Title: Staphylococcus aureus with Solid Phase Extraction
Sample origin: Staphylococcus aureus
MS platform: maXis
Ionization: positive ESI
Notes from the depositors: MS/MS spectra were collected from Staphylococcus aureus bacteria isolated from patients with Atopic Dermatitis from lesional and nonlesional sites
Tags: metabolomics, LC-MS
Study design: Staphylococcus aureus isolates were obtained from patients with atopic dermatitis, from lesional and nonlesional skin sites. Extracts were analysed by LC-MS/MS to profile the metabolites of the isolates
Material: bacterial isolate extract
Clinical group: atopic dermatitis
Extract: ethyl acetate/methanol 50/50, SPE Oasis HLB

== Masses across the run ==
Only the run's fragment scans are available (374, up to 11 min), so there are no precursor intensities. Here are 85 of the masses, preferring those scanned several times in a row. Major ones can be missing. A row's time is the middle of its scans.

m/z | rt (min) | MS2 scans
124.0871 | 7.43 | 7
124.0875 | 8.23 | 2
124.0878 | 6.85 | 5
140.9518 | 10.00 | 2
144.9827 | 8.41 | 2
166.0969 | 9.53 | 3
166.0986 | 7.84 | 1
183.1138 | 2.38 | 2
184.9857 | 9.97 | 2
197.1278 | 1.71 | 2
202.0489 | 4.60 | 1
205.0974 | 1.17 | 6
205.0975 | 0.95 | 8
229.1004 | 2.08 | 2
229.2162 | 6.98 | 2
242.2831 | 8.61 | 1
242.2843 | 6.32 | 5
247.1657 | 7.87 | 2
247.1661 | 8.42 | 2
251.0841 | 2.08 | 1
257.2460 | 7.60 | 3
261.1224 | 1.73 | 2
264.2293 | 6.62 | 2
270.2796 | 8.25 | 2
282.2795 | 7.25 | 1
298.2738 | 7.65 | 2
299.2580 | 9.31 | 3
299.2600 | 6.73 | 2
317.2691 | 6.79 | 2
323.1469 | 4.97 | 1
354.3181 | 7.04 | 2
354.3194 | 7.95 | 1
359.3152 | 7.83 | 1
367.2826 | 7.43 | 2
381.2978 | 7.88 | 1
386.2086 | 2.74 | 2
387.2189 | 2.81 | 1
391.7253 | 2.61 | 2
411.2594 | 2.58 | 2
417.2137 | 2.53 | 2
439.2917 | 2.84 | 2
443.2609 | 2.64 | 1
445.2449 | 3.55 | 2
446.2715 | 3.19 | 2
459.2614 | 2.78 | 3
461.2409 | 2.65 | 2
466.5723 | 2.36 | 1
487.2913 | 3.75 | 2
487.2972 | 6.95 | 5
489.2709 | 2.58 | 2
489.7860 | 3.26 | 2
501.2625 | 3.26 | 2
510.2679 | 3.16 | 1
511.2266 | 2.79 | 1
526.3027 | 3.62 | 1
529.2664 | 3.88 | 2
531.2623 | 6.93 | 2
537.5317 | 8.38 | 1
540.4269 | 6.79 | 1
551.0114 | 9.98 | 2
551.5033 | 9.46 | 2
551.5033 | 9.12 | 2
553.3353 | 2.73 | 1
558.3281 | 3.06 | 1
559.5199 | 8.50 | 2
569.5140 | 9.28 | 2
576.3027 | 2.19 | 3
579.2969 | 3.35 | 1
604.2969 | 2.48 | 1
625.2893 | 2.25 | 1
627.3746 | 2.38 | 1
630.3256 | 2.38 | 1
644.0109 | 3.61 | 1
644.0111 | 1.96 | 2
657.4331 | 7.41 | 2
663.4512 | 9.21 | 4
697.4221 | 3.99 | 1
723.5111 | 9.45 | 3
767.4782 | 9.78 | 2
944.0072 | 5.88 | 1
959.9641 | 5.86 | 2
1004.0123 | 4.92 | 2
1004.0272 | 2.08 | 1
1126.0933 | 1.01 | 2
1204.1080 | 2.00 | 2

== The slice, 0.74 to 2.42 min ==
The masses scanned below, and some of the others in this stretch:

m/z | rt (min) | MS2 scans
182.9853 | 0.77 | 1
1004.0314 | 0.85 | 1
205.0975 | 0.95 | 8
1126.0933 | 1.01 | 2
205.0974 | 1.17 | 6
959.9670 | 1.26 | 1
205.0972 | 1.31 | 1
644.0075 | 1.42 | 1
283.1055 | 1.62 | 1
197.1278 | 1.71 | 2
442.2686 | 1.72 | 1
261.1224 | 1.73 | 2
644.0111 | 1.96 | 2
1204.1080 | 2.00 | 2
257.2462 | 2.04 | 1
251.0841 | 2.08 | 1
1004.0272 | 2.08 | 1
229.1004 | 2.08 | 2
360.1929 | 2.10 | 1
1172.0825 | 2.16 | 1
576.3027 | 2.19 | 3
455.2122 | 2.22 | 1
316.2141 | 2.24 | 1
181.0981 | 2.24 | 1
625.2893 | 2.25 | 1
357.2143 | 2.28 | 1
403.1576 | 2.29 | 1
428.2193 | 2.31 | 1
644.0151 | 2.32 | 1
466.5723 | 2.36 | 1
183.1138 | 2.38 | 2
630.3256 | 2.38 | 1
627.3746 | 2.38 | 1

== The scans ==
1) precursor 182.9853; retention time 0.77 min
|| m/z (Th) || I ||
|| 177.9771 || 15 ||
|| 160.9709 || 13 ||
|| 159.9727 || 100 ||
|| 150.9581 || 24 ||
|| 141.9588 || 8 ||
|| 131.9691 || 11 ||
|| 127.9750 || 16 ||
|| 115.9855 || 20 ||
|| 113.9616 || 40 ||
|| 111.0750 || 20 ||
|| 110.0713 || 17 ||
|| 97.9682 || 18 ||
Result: Reads as inorganic or metal-containing ion. Estimated probability 0.80.

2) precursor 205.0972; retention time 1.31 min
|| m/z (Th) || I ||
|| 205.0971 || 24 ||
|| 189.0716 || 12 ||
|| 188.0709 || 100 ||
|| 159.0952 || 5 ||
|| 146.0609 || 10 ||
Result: Likely Tryptophan, NC(Cc1c[nH]c2ccccc12)C(=O)O (C11H12N2O2, [M+H]+). Estimated probability 0.83.
Assigned peaks:
  m/z 146.0609 C9H8NO+ loss of C2H5NO
  m/z 188.0709 C11H10NO2+ loss of NH3
  m/z 205.0971 precursor
Ranked candidates for C11H12N2O2 [M+H]+:
  Tryptophan, NC(Cc1c[nH]c2ccccc12)C(=O)O: 0.83
  something else: 0.17

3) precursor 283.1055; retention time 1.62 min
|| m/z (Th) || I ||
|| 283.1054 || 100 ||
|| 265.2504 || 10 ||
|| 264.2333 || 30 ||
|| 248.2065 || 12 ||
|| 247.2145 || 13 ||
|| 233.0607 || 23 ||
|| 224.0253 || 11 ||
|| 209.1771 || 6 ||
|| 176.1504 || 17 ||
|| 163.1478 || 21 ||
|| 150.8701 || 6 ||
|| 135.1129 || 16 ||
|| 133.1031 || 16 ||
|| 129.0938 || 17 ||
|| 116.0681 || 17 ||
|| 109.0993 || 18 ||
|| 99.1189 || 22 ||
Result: Composition C14H16N2NaO3+; not identified further. This ion alone may not settle the call.

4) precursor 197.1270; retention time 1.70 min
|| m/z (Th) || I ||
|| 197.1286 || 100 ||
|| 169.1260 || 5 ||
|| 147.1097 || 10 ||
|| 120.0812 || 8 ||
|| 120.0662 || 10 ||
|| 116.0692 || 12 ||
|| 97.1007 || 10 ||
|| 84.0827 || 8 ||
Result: Ion formula probably C10H17N2O2+. A better scan would help confirm this. Estimated probability 0.89.
Assigned peaks:
  m/z 97.1007 C7H13+
  m/z 116.0692 C5H10NO2+ loss of C5H7N
  m/z 120.0812 C8H10N+ loss of C2H7NO2
  m/z 197.1286 precursor
Ranked candidates for C10H16N2O2 [M+H]+:
  N-(2-oxoazepan-3-yl)but-2-enamide, CC=CC(=O)NC1CCCCNC1=O: 0.13
  something else: 0.87

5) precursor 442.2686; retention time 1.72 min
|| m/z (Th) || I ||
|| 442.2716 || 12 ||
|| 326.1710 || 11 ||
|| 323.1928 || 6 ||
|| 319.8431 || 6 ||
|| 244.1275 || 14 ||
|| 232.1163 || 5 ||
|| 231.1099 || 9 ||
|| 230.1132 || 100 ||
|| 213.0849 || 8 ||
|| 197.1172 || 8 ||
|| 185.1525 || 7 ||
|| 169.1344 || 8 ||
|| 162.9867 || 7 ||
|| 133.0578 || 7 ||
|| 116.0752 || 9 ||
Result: Likely formula C20H35N5O6 ([M+H]+, ion C20H36N5O6+). A better scan would help confirm this. Estimated probability 0.80.
Assigned peaks:
  m/z 169.1344 C9H17N2O+
  m/z 185.1525 C11H21O2+
  m/z 197.1172 C11H17O3+
  m/z 213.0849 C9H13N2O4+
  m/z 230.1132 C9H16N3O4+
  m/z 244.1275 C10H18N3O4+
  m/z 326.1710 C15H24N3O5+

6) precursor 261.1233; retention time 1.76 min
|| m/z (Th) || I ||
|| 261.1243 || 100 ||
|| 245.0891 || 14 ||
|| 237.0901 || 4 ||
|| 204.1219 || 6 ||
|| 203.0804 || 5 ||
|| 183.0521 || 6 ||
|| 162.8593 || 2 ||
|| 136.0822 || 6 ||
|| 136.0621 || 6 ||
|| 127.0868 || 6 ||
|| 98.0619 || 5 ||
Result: Tentatively cyclo(tyrosyl-prolyl), O=C1NC(Cc2ccc(O)cc2)C(=O)N2CCCC12 or a related isomer (C14H16N2O3, [M+H]+). A better scan would help confirm this. Estimated probability 0.56.
Assigned peaks:
  m/z 127.0868 C6H11N2O+
  m/z 203.0804 C11H11N2O2+ loss of C3H6O
  m/z 245.0891 C13H13N2O3+ loss of CH4
  m/z 261.1243 precursor

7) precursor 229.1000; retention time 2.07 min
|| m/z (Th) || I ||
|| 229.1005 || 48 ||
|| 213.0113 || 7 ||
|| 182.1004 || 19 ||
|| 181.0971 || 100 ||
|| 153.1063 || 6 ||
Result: Tentatively cyclo(methionylpropyl), CSCCC1NC(=O)C2CCCN2C1=O or a related isomer (C10H16N2O2S, [M+H]+). Estimated probability 0.57.
Assigned peaks:
  m/z 181.0971 C9H13N2O2+ loss of CH4S
  m/z 229.1005 precursor

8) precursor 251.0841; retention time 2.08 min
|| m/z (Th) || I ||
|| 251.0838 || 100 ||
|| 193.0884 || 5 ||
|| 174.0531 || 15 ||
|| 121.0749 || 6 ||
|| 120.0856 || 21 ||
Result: Comes out with scan 7, and together they fit one molecule, C10H16N2O2S, as [M+H]+ there and [M+Na]+ here. So this ion is probably C10H16N2NaO2S+.
Assigned peaks:
  m/z 174.0531 C8H9NNaO2+ loss of C2H7NS
  m/z 251.0838 precursor

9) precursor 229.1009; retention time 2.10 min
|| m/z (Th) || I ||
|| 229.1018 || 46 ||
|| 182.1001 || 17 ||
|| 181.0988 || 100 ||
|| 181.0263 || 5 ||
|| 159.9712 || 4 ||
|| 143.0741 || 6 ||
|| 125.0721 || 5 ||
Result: Composition C10H17N2O2S+; not identified further.

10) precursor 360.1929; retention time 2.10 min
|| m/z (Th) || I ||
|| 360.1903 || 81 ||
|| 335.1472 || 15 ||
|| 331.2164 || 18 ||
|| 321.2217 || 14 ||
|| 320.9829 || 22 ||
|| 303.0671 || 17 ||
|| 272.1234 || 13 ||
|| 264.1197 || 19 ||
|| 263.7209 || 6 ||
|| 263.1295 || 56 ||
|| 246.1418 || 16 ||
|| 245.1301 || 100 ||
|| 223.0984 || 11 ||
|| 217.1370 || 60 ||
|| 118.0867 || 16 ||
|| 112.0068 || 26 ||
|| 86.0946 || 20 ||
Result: Tentatively Pro-Phe-Pro, O=C(NC(Cc1ccccc1)C(=O)N1CCCC1C(=O)O)C1CCCN1 or a related isomer (C19H25N3O4, [M+H]+). Estimated probability 0.65. Class: Polypeptides. A better scan would help confirm this.
Assigned peaks:
  m/z 86.0946 C5H12N+
  m/z 118.0867 C5H12NO2+
  m/z 245.1301 C14H17N2O2+
  m/z 246.1418 C10H20N3O4+
  m/z 264.1197 C14H18NO4+ loss of C5H8N2
  m/z 360.1903 precursor

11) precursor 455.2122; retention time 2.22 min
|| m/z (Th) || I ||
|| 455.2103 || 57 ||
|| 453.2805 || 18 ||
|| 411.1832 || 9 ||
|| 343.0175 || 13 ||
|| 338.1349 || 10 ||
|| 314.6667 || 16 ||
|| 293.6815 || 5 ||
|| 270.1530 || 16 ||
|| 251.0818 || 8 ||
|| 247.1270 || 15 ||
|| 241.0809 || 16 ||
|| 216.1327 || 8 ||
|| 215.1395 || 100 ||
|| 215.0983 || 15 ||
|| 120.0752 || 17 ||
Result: Composition C20H31N4O8+; not identified further. A better scan would help confirm this. Estimated probability 0.94.
Assigned peaks:
  m/z 120.0752 C3H10N3O2+
  m/z 215.0983 C4H15N4O6+
  m/z 215.1395 C10H19N2O3+
  m/z 216.1327 C9H18N3O3+
  m/z 241.0809 C10H13N2O5+
  m/z 247.1270 C10H19N2O5+
  m/z 270.1530 C10H24NO7+
  m/z 338.1349 C15H20N3O6+
  m/z 411.1832 C18H27N4O7+ loss of C2H4O
  m/z 455.2103 precursor
Ranked candidates for C20H32N4O9 [M+H-H2O]+:
  CC(C)C(NC(=O)C1CCCN1C(=O)C(CCC(=O)O)NC(=O)C(N)CCC(=O)O)C(=O)O (in silico): 0.17
  something else: 0.83

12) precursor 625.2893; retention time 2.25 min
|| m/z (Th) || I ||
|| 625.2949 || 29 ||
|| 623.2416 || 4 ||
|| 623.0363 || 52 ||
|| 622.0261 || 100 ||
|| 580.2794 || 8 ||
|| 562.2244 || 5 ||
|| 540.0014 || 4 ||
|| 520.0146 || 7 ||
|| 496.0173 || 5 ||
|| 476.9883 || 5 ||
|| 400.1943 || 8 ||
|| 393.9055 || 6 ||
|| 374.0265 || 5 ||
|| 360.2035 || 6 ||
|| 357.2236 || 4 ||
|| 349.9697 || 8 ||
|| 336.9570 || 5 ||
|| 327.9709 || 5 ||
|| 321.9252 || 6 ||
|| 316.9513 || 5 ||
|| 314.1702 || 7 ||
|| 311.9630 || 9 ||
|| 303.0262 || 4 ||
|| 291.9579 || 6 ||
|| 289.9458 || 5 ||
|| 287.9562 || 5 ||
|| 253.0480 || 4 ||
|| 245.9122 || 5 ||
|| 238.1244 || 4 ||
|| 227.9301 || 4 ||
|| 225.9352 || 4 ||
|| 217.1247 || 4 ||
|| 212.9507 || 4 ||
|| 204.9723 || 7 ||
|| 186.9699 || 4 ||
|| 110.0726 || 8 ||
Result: Ion formula probably C29H42N6NaO8+. This ion alone may not settle the call. Some main peaks are unassigned, so the spectrum may be mixed.

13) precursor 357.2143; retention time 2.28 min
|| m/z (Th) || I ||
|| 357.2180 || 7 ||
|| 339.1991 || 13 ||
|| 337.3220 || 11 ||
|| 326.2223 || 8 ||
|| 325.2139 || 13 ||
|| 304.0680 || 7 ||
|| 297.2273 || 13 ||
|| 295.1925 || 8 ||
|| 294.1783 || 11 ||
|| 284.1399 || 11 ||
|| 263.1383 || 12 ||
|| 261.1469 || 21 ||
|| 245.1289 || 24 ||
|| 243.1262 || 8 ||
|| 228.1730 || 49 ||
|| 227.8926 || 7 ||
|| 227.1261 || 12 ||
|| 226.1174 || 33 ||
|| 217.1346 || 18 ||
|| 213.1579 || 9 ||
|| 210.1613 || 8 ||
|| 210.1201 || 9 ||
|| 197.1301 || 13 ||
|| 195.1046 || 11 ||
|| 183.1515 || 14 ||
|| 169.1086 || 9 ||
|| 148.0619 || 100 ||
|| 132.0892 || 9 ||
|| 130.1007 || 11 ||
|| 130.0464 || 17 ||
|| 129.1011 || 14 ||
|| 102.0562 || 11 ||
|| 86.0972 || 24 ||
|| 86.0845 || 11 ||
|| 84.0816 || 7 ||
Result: Composition C16H29N4O5+; not identified further. A better scan would help confirm this. Estimated probability 0.92.
Assigned peaks:
  m/z 84.0816 C5H10N+
  m/z 86.0972 C5H12N+
  m/z 102.0562 C4H8NO2+
  m/z 129.1011 C6H13N2O+
  m/z 169.1086 C7H13N4O+
  m/z 213.1579 C11H21N2O2+
  m/z 217.1346 C13H17N2O+
  m/z 226.1174 C10H16N3O3+
  m/z 245.1289 C14H17N2O2+
  m/z 263.1383 C14H19N2O3+
  m/z 294.1783 C15H24N3O3+ loss of CH5NO2
  m/z 339.1991 C16H27N4O4+ loss of H2O

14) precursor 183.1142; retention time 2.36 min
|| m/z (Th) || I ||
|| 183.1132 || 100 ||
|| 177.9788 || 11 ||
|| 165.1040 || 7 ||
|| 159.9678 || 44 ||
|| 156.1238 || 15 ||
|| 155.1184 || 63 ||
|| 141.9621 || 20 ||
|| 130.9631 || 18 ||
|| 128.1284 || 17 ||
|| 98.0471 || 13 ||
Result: Composition C9H15N2O2+; not identified further. A better scan would help confirm this.

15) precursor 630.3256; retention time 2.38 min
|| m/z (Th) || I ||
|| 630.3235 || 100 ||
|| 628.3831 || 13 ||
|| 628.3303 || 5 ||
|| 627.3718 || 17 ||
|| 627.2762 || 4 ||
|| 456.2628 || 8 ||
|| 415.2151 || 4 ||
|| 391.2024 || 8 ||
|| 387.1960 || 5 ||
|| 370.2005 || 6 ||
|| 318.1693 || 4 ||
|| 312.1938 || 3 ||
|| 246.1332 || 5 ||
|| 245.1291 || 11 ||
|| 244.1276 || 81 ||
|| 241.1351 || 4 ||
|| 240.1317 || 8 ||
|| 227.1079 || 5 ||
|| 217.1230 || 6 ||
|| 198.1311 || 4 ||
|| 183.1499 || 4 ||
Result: Likely formula C30H43N7O8 ([M+H]+, ion C30H44N7O8+). A better scan would help confirm this. Estimated probability 0.80.
Assigned peaks:
  m/z 183.1499 C10H19N2O+
  m/z 217.1230 C14H17O2+
  m/z 415.2151 C18H31N4O7+
  m/z 630.3235 precursor
Ranked candidates for C30H43N7O8 [M+H]+:
  NCCCCC(NC(=O)C1CCC(=O)N1)C(=O)NC(Cc1ccccc1)C(=O)N1CCCC1C(=O)NC(CCC(N)=O)C(=O)O (in silico): 0.15
  something else: 0.85

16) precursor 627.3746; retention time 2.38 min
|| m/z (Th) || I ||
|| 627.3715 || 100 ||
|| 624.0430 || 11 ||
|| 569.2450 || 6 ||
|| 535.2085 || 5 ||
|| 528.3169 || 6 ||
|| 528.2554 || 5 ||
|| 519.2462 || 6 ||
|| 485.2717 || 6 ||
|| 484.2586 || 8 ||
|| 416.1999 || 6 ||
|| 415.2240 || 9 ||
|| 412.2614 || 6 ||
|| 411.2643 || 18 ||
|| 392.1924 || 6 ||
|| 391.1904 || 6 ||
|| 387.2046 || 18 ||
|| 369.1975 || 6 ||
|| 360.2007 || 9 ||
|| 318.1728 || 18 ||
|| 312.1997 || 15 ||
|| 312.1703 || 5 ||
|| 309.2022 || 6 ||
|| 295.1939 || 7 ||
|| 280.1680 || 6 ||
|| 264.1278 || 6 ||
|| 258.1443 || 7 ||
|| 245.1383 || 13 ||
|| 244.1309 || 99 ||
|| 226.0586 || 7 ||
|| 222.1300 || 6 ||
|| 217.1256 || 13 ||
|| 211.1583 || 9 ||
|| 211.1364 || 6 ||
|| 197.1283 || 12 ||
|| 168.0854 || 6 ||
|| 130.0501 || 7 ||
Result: Likely formula C29H50N6O9 ([M+H]+, ion C29H51N6O9+). A better scan would help confirm this. Estimated probability 0.71.
Assigned peaks:
  m/z 130.0501 C5H8NO3+
  m/z 197.1283 C10H17N2O2+
  m/z 258.1443 C11H20N3O4+
  m/z 264.1278 C8H18N5O5+
  m/z 280.1680 C19H22NO+
  m/z 387.2046 C13H31N4O9+
  m/z 411.2643 C18H39N2O8+
  m/z 412.2614 C17H38N3O8+
  m/z 416.1999 C18H30N3O8+
  m/z 484.2586 C23H38N3O8+
  m/z 627.3715 precursor
Ranked candidates for C29H50N6O9 [M+H]+:
  CCC(C)C(NC(=O)C1CCCN1C(=O)C(N)C(C)C)C(=O)NC(C(=O)N1CCCC1C(=O)NC(C(=O)O)C(C)O)C(C)O: 0.12
  something else: 0.88

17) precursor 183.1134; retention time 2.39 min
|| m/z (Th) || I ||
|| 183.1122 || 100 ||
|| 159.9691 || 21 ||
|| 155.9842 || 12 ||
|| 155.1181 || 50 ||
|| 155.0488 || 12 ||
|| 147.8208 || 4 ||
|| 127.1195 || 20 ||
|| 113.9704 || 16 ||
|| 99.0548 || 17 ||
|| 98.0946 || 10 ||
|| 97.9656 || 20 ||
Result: Composition C9H15N2O2+; not identified further. A better scan would help confirm this.

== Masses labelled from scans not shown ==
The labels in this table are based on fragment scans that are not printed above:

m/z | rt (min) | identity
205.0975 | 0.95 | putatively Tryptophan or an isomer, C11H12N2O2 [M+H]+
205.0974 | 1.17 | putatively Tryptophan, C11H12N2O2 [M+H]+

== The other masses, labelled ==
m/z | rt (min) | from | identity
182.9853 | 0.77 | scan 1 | probably an inorganic or metal-containing ion
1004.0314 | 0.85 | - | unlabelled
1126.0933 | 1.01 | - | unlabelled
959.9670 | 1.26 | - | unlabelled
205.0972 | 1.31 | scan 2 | likely Tryptophan, C11H12N2O2 [M+H]+
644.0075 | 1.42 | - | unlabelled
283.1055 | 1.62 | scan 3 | probably C14H16N2NaO3+
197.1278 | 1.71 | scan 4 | tentatively C10H17N2O2+
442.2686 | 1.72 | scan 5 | probably C20H35N5O6 [M+H]+
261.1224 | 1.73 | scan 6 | tentatively cyclo(tyrosyl-prolyl) or an isomer, C14H16N2O3 [M+H]+
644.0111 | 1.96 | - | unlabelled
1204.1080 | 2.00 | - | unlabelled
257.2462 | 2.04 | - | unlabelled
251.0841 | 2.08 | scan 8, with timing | probably [M+Na]+ of the molecule that gives 229.1004 (tentatively cyclo(methionylpropyl) or an isomer)
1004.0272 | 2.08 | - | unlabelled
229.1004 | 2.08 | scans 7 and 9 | tentatively cyclo(methionylpropyl) or an isomer, C10H16N2O2S [M+H]+
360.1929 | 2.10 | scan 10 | tentatively Pro-Phe-Pro or an isomer, C19H25N3O4 [M+H]+
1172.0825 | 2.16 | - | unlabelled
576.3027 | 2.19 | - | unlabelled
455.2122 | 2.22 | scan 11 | probably C20H31N4O8+
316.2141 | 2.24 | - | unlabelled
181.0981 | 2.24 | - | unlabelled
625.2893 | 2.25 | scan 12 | tentatively C29H42N6NaO8+ (the spectrum may be mixed)
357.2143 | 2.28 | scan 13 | probably C16H29N4O5+
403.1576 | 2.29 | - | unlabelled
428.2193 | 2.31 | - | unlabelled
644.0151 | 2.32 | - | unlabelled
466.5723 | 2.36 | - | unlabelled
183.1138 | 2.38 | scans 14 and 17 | probably C9H15N2O2+
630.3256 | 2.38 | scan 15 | probably C30H43N7O8 [M+H]+
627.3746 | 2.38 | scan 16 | probably C29H50N6O9 [M+H]+

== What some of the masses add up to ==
- At 2.08 min, 2 masses probably come from one molecule, tentatively cyclo(methionylpropyl) or an isomer (C10H16N2O2S): 229.1004 [M+H]+ and 251.0841 [M+Na]+.